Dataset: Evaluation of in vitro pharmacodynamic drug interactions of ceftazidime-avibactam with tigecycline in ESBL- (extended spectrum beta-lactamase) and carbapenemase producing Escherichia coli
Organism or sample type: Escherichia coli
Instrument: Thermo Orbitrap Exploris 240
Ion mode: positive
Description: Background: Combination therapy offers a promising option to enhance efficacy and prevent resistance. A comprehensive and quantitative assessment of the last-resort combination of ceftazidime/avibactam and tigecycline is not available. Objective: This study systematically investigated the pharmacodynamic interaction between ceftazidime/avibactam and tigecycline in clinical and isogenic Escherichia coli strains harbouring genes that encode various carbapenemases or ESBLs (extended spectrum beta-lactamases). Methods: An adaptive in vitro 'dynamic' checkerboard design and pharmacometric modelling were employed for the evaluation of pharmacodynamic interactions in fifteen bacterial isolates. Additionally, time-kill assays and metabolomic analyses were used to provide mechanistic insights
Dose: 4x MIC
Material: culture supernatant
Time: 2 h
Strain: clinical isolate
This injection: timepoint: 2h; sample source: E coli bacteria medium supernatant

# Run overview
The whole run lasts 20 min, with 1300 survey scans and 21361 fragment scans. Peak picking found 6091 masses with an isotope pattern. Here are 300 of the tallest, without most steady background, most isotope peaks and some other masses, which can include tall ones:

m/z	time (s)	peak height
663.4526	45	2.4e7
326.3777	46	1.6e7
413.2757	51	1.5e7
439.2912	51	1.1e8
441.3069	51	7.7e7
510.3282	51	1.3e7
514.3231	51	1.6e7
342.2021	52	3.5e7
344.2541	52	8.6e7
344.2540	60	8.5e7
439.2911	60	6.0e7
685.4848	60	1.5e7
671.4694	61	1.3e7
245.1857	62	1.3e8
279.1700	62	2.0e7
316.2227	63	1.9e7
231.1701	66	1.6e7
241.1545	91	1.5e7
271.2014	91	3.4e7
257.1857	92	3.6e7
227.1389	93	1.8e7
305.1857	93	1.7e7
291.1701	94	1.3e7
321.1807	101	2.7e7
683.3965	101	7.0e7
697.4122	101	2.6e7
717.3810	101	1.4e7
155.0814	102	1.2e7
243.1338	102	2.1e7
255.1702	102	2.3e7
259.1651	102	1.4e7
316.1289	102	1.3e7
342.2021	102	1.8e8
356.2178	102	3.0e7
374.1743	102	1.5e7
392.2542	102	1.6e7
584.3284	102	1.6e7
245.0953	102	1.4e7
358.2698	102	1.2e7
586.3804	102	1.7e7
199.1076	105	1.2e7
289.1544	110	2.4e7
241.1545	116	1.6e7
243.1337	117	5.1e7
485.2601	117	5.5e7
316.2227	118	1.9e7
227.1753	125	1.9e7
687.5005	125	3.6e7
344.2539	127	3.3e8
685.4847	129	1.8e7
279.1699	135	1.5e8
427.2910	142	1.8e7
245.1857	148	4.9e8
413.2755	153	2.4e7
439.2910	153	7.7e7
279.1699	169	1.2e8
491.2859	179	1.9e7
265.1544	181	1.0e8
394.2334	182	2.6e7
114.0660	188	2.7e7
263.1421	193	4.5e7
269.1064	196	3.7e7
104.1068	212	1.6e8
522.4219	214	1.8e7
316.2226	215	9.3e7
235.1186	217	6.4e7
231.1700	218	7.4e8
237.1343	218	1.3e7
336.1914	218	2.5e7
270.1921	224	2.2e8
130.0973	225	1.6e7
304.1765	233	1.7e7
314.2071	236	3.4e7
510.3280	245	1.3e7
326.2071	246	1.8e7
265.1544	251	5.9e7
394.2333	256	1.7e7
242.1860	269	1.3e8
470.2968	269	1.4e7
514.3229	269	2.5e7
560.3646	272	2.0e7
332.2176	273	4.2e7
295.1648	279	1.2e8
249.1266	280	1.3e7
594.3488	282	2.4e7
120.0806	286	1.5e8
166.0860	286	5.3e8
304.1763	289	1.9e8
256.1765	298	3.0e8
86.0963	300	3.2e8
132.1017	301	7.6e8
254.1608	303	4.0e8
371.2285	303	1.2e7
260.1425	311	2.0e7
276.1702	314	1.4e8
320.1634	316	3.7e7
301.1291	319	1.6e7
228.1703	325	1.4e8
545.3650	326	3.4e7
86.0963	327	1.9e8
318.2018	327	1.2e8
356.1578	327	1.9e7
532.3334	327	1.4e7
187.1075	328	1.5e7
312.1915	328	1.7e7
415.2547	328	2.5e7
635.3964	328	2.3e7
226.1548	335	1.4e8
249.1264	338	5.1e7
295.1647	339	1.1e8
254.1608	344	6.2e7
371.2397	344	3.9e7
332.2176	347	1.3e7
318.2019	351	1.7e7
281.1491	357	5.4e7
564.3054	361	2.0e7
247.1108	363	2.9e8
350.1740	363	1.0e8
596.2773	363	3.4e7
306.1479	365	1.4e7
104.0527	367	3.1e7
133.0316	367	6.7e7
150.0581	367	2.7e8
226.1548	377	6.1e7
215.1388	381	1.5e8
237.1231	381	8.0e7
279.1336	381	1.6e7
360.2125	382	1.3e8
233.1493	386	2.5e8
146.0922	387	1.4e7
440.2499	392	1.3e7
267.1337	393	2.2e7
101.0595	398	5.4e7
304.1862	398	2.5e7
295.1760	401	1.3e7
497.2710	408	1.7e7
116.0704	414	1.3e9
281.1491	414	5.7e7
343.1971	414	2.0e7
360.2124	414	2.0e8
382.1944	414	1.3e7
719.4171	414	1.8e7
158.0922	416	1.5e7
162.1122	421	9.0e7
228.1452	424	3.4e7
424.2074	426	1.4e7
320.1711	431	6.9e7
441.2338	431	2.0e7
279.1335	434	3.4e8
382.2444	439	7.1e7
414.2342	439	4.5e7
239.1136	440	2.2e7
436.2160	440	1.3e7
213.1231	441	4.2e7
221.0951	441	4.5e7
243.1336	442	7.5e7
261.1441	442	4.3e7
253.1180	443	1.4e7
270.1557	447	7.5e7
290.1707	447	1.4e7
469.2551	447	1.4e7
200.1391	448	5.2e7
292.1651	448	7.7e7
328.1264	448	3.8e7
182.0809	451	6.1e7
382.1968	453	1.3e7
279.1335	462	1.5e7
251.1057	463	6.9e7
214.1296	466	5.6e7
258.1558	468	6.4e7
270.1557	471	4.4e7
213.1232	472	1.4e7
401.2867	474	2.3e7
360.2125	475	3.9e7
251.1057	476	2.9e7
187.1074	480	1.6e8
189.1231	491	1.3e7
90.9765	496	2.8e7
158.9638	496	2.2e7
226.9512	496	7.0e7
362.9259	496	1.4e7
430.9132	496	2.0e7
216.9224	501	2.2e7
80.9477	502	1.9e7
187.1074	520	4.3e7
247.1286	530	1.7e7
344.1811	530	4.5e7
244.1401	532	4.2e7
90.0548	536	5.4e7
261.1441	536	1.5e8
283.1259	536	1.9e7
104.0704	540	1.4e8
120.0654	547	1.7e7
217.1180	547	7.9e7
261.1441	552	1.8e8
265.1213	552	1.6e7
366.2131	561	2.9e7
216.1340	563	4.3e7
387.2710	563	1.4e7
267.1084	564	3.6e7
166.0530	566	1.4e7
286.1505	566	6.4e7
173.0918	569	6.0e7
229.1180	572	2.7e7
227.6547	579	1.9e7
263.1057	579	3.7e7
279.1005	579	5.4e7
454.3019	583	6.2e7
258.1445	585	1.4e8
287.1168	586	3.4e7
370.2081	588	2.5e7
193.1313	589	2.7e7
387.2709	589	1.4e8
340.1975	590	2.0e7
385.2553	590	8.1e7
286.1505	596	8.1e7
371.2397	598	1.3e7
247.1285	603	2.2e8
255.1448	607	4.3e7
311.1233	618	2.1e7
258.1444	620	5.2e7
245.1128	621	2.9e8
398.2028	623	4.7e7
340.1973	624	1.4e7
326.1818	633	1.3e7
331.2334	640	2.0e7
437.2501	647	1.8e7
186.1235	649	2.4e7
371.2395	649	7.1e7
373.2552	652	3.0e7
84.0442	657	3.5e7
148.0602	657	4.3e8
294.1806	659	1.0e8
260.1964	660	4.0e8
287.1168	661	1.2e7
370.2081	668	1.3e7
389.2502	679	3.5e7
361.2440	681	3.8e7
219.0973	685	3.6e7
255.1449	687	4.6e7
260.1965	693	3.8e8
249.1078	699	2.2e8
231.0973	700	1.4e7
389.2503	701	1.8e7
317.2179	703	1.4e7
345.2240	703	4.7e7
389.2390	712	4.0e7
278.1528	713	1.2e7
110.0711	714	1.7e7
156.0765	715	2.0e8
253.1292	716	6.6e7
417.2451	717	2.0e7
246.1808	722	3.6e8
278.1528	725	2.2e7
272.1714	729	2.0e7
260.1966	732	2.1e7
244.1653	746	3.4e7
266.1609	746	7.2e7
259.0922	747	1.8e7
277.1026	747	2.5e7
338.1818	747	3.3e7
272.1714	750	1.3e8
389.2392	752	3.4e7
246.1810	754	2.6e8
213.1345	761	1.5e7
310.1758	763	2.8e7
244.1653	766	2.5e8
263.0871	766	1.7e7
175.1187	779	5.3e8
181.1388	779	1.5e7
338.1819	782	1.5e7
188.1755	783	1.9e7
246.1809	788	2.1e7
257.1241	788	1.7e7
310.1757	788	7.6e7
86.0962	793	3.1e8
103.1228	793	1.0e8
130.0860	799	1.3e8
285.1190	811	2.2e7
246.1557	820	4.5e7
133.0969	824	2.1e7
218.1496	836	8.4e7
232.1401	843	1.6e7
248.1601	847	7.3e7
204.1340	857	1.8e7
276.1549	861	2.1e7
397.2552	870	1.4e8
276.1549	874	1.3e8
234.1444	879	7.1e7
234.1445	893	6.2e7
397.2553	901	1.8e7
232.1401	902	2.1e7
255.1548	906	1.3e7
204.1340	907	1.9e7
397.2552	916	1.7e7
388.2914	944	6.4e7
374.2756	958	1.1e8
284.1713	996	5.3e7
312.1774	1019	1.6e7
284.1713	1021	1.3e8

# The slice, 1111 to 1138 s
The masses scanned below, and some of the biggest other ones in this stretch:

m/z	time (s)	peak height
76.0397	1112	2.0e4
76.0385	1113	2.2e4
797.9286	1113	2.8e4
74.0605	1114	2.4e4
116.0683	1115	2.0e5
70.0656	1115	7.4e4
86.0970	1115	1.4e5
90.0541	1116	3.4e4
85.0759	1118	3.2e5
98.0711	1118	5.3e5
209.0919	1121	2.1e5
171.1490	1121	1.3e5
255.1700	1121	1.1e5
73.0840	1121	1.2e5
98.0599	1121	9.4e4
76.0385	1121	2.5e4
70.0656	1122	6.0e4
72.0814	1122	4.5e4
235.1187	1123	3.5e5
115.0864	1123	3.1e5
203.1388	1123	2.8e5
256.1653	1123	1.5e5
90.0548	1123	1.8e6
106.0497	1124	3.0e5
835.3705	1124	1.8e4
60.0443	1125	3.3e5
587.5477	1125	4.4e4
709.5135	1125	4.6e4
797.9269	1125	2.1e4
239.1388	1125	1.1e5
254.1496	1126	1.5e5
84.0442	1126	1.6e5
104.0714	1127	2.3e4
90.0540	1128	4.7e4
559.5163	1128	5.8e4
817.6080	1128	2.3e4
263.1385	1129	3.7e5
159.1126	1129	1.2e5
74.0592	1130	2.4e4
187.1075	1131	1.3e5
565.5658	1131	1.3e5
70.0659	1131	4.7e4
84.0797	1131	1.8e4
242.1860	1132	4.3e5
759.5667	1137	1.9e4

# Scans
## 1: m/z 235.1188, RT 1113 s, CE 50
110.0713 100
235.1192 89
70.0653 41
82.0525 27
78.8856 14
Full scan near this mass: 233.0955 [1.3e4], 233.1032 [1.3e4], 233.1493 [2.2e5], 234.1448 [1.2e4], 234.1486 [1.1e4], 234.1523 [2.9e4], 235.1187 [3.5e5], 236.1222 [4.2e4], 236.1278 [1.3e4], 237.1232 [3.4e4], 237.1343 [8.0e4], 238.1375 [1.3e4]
Best structure, with high confidence: Cyclo(his-pro), O=C1C(Cc2cnc[nH]2)N=C(O)C2CCCN12 (C11H14N4O2, [M+H]+). Confidence 0.96. Class: Carboxylic acids and derivatives.
Possible structures for C11H14N4O2 [M+H]+ (probability):
- Cyclo(his-pro), O=C1C(Cc2cnc[nH]2)N=C(O)C2CCCN12: 0.96
- other: 0.04

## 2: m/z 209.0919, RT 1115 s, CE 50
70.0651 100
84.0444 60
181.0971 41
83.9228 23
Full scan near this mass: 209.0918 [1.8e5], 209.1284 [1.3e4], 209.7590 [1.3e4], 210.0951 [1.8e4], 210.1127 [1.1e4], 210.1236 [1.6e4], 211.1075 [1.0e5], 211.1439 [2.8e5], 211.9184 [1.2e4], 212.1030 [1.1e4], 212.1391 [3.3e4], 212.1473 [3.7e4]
The ion is C10H13N2O3+. Confidence 1.00. Class: Carboxylic acids and derivatives.
Possible structures (probability):
- 1,7-diazatricyclo[7.3.0.03,7]dodecane-2,6,8-trione, O=C1C2CCC(=O)N2C(=O)C2CCCN12 as [M+H]+: 0.21
- Cyclo(Pro-Glu), O=C(O)CCC1NC(=O)C2CCCN2C1=O as [M+H-H2O]+: 0.10
- PyroGlu-Pro, O=C1CCC(C(=O)N2CCCC2C(=O)O)N1 as [M+H-H2O]+: 0.06
- other: 0.63

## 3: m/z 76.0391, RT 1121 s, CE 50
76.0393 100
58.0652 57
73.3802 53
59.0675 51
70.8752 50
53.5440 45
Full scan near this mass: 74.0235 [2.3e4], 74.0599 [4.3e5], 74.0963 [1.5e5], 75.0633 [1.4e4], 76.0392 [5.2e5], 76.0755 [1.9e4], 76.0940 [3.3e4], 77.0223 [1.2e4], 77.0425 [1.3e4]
Tentative composition C2H6NO2+. Much of the strong signal is not assigned to this ion.

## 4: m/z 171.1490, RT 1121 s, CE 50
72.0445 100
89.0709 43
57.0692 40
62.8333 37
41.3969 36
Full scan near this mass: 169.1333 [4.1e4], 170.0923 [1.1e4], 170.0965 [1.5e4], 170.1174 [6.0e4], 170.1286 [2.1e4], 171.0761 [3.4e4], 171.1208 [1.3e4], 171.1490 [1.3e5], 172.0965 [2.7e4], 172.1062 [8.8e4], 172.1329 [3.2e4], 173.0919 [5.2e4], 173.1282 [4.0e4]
C9H19N2O+; most likely C9H18N2O as [M+H]+. No structure assigned. Confidence 0.92.
Possible structures for C9H18N2O [M+H]+ (probability):
- 3-Cyclohexyl-1,1-dimethylurea, CN(C)C(=O)NC1CCCCC1: 0.10
- other: 0.90

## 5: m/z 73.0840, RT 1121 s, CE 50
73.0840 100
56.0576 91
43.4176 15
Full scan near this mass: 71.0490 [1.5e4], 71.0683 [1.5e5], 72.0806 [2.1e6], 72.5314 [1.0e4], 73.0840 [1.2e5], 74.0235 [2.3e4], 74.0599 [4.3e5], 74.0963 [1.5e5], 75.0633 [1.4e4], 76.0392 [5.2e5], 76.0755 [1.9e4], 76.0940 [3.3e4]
The ion is C4H10N+. What was isolated is the M+1 isotope of that ion.

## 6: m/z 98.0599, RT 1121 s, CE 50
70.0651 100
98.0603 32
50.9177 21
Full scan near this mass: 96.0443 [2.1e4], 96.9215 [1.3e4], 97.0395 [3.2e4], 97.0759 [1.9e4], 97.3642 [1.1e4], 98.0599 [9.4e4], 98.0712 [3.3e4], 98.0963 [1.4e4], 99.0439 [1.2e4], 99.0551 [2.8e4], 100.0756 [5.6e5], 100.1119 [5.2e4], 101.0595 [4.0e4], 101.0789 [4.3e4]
C5H8NO+; most likely C5H7NO as [M+H]+. No structure assigned. A better scan would help confirm this. Confidence 0.72.

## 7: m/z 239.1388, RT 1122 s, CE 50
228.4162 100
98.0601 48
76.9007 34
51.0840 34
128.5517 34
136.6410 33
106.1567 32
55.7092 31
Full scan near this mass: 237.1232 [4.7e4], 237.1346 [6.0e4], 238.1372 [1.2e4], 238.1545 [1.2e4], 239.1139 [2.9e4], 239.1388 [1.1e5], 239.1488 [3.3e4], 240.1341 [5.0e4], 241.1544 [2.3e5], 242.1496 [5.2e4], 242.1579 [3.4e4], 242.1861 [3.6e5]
The ion is C12H19N2O3+. A better scan would help confirm this. Much of the strong signal is not assigned to this ion.

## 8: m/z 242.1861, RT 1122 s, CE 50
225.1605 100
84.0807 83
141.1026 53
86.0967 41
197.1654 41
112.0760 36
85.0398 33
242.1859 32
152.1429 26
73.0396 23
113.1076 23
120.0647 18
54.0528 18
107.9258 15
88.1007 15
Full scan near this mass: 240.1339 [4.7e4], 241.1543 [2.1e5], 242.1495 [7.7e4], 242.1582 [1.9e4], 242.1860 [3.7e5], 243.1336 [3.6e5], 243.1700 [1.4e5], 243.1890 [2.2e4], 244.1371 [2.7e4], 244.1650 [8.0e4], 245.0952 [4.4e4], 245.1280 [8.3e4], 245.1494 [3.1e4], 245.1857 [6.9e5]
C12H24N3O2+; most likely C12H23N3O2 as [M+H]+. No structure assigned. Confidence 0.73.
Possible structures for C12H23N3O2 [M+H]+ (probability):
- 3-(4-aminobutyl)-6-(2-methylpropyl)piperazine-2,5-dione, CC(C)CC1NC(=O)C(CCCCN)NC1=O: 0.34
- 3-(4-aminobutyl)-6-[(2S)-butan-2-yl]piperazine-2,5-dione, CCC(C)C1NC(=O)C(CCCCN)NC1=O (in silico): 0.12
- other: 0.54

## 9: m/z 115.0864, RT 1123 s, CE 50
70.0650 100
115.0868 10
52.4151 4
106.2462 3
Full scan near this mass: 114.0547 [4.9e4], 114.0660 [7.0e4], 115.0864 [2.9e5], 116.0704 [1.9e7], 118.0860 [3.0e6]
The ion is C5H11N2O+. A better scan would help confirm this. Confidence 0.98.
Possible structures (probability):
- 3-aminopiperidin-2-one, NC1CCCNC1=O as [M+H]+: 0.31
- Ornithine, NCCCC(N)C(=O)O as [M+H-H2O]+: 0.25
- prolinamide, NC(=O)C1CCCN1 as [M+H]+: 0.06
- other: 0.38

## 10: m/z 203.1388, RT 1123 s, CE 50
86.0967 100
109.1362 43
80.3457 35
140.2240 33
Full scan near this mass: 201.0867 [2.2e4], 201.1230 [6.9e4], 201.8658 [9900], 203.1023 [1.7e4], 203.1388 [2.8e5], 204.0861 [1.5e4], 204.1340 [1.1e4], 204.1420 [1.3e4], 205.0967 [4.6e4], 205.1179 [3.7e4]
The ion is C9H19N2O3+. A better scan would help confirm this. Much of the strong signal is not assigned to this ion.

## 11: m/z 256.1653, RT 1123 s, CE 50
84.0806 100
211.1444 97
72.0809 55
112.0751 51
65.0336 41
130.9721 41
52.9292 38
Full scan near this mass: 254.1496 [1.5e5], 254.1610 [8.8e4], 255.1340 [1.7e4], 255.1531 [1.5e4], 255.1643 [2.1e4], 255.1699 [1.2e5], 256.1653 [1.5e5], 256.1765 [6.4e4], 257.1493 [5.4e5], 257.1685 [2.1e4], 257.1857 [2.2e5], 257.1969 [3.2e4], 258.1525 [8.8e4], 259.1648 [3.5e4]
Tentative composition C12H22N3O3+. Confidence 0.68.

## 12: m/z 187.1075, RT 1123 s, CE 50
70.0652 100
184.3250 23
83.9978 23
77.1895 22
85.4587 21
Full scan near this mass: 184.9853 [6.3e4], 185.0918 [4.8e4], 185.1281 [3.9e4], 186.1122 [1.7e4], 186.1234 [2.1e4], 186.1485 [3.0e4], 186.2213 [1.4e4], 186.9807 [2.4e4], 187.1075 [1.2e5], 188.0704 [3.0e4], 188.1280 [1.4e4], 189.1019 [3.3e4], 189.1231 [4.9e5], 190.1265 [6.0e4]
C8H15N2O3+; most likely C8H14N2O3 as [M+H]+. No structure assigned. Confidence 0.78. Class: Carboxylic acids and derivatives. A better scan would help confirm this.
Possible structures for C8H14N2O3 [M+H]+ (probability):
- Alanyl-proline, CC(N)C(=O)N1CCCC1C(=O)O: 0.28
- Methyl prolylglycinate, COC(=O)CNC(=O)C1CCCN1: 0.03
- other: 0.69

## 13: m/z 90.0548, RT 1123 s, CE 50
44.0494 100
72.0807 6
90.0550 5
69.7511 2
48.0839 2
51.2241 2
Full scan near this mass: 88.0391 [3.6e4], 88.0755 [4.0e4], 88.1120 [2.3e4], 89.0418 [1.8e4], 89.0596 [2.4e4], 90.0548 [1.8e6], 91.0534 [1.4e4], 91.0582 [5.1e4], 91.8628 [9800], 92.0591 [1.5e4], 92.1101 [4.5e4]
[M+H]+ of C3H7NO2; best candidate, uncertain: Alanine, CC(N)C(=O)O. Confidence 0.51.
Possible structures for C3H7NO2 [M+H]+ (probability):
- Alanine, CC(N)C(=O)O: 0.51
- Sarcosine, CNCC(=O)O: 0.13
- other: 0.36

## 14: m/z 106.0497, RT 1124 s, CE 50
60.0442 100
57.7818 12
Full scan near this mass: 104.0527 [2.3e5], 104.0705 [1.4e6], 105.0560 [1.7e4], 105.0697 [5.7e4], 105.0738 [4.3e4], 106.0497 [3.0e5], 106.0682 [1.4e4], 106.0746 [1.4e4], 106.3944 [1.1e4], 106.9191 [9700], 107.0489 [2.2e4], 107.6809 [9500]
Likely SERINE, NC(CO)C(=O)O (C3H7NO3, [M+H]+). Confidence 0.79. Class: Carboxylic acids and derivatives. A better scan would help confirm this.
Possible structures for C3H7NO3 [M+H]+ (probability):
- SERINE, NC(CO)C(=O)O: 0.79
- other: 0.21

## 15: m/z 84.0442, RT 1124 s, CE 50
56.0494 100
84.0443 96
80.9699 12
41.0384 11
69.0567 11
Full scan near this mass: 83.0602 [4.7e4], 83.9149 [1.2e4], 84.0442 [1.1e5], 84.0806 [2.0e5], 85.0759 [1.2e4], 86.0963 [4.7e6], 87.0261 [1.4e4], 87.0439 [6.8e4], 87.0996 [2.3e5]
The ion is C4H6NO+. Confidence 1.00.

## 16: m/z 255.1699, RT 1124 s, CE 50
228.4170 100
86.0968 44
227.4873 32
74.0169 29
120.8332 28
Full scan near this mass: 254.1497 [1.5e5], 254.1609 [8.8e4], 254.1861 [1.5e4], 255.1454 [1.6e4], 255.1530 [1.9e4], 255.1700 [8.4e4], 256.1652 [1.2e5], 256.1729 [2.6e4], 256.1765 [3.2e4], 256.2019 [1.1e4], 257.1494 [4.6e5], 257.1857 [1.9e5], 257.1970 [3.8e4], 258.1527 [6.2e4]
Tentative composition C13H23N2O3+. Much of the strong signal is not assigned to this ion.

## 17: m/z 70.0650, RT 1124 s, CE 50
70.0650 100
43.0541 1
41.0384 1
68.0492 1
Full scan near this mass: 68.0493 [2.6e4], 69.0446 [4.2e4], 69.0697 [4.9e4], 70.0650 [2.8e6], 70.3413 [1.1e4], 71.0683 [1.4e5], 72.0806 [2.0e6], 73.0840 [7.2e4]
The ion is C4H8N+. Confidence 0.99.

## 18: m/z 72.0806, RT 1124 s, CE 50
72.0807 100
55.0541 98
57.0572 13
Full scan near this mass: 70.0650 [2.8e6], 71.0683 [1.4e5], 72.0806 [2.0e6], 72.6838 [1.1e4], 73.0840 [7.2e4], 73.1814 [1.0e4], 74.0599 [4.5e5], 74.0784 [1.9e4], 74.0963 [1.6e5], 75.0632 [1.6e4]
The ion is C4H10N+. Possibly formed in the source. Confidence 1.00.

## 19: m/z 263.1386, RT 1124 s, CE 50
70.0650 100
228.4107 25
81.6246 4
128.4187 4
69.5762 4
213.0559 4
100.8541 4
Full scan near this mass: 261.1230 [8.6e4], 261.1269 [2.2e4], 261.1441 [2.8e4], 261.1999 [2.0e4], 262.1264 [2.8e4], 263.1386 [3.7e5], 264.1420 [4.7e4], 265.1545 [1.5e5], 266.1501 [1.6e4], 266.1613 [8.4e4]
Tentative composition C14H19N2O3+. Confidence 0.71.
Possible structures for C14H18N2O3 [M+H]+ (probability):
- Prolylyphenylalanine, O=C(O)C(Cc1ccccc1)NC(=O)C1CCCN1: 0.28
- other: 0.72

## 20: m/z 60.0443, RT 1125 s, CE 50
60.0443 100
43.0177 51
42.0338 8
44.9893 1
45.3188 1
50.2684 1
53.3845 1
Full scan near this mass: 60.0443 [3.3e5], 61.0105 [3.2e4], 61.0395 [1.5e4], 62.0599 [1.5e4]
Tentatively Acetamide, CC(N)=O or a related isomer (C2H5NO, [M+H]+). Confidence 0.52.
Possible structures for C2H5NO [M+H]+ (probability):
- Acetamide, CC(N)=O: 0.48
- other: 0.52

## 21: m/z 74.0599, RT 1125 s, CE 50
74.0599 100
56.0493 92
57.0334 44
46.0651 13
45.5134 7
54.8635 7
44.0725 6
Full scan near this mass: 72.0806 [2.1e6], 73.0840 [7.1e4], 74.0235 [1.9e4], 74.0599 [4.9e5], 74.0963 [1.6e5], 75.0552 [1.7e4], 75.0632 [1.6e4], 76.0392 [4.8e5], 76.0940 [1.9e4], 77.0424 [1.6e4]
C3H8NO+; most likely C3H7NO as [M+H]+. No structure assigned. Confidence 0.89.
Possible structures for C3H7NO [M+H]+ (probability):
- Aminoacetone, CC(=O)CN: 0.39
- Propanamide, CCC(N)=O: 0.09
- 2-aminoprop-2-en-1-ol, C=C(N)CO: 0.03
- other: 0.49

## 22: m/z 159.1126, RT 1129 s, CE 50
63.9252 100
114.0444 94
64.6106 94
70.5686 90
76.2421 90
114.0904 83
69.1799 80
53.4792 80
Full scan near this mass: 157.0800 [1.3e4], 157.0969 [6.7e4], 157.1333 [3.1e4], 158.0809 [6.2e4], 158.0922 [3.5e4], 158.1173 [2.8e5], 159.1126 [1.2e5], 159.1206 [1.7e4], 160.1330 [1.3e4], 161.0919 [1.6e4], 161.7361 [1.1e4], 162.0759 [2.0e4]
The ion is C7H15N2O2+. Another ion of the same compound would help confirm this. Much of the strong signal is not assigned to this ion.

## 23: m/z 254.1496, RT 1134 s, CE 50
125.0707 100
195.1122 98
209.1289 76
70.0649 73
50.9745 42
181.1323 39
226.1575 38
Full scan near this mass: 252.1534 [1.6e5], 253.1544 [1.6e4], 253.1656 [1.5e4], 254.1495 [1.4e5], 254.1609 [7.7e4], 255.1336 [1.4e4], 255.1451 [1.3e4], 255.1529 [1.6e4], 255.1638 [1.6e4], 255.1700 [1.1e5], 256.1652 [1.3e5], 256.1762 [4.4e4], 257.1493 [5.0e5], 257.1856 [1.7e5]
The ion is C12H20N3O3+. Confidence 0.92. Class: Carboxylic acids and derivatives.

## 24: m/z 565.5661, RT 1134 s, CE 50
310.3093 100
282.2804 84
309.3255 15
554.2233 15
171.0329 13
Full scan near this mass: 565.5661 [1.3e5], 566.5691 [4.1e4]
The ion is C36H73N2O2+. Confidence 0.93.
Possible structures for C36H72N2O2 [M+H]+ (probability):
- N-[2-(hexadecanoylamino)ethyl]octadecanamide, CCCCCCCCCCCCCCCCCC(=O)NCCNC(=O)CCCCCCCCCCCCCCC: 0.37
- N-[4-(hexadecanoylamino)butyl]hexadecanamide, CCCCCCCCCCCCCCCC(=O)NCCCCNC(=O)CCCCCCCCCCCCCCC: 0.08
- other: 0.55

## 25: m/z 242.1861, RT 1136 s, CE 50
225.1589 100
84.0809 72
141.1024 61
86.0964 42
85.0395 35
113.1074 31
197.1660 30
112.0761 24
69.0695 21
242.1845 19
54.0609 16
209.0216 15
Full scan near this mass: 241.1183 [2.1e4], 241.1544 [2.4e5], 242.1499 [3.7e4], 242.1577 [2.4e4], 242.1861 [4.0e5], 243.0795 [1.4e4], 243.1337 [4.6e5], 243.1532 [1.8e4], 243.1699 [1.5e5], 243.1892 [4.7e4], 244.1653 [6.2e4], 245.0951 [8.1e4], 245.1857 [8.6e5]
C12H24N3O2+; most likely C12H23N3O2 as [M+H]+. No structure assigned. Confidence 0.74.
Possible structures for C12H23N3O2 [M+H]+ (probability):
- 3-(4-aminobutyl)-6-(2-methylpropyl)piperazine-2,5-dione, CC(C)CC1NC(=O)C(CCCCN)NC1=O: 0.34
- 3-(4-aminobutyl)-6-[(2S)-butan-2-yl]piperazine-2,5-dione, CCC(C)C1NC(=O)C(CCCCN)NC1=O (in silico): 0.12
- other: 0.54

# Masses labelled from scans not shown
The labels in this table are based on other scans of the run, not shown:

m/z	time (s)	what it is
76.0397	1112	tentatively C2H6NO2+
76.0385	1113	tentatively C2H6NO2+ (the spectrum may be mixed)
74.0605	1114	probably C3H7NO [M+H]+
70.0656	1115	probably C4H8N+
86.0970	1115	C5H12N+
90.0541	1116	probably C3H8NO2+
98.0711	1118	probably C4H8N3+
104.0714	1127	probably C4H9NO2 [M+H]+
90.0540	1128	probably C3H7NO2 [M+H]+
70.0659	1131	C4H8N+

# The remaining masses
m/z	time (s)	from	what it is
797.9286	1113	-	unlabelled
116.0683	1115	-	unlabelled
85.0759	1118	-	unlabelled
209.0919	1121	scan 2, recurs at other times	C10H13N2O3+ (perhaps background, or a peak's tail)
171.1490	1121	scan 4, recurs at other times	probably C9H18N2O [M+H]+ (perhaps background, or a peak's tail)
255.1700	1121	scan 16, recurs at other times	tentatively C13H23N2O3+ (the spectrum may be mixed) (perhaps background, or a peak's tail)
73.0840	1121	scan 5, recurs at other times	perhaps an isotope peak of C4H10N+ (perhaps background, or a peak's tail)
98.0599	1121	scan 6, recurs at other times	probably C5H7NO [M+H]+ (perhaps background, or a peak's tail)
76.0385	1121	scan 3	tentatively C2H6NO2+ (the spectrum may be mixed)
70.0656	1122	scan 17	C4H8N+
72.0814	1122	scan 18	C4H10N+
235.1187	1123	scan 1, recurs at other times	Cyclo(his-pro), C11H14N4O2 [M+H]+ (perhaps background, or a peak's tail)
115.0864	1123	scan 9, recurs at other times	probably C5H11N2O+ (perhaps background, or a peak's tail)
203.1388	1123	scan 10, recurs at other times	probably C9H19N2O3+ (the spectrum may be mixed) (perhaps background, or a peak's tail)
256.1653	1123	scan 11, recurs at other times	tentatively C12H22N3O3+ (perhaps background, or a peak's tail)
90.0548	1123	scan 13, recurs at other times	tentatively Alanine, C3H7NO2 [M+H]+ (perhaps background, or a peak's tail)
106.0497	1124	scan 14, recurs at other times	likely SERINE, C3H7NO3 [M+H]+ (perhaps background, or a peak's tail)
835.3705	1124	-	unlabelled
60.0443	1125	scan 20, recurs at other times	tentatively Acetamide or an isomer, C2H5NO [M+H]+ (perhaps background, or a peak's tail)
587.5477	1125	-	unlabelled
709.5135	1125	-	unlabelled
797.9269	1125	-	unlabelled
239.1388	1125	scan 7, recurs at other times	probably C12H19N2O3+ (the spectrum may be mixed) (perhaps background, or a peak's tail)
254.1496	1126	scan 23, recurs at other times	C12H20N3O3+ (perhaps background, or a peak's tail)
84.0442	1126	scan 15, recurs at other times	C4H6NO+ (perhaps background, or a peak's tail)
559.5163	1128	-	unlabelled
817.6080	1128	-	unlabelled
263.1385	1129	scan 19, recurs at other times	tentatively C14H19N2O3+ (perhaps background, or a peak's tail)
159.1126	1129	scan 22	probably C7H15N2O2+ (the spectrum may be mixed)
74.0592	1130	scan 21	probably C3H7NO [M+H]+
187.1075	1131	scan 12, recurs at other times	probably C8H14N2O3 [M+H]+ (perhaps background, or a peak's tail)
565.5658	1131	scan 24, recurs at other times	C36H73N2O2+ (perhaps background, or a peak's tail)
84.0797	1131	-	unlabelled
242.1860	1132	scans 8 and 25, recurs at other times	probably C12H23N3O2 [M+H]+ (perhaps background, or a peak's tail)
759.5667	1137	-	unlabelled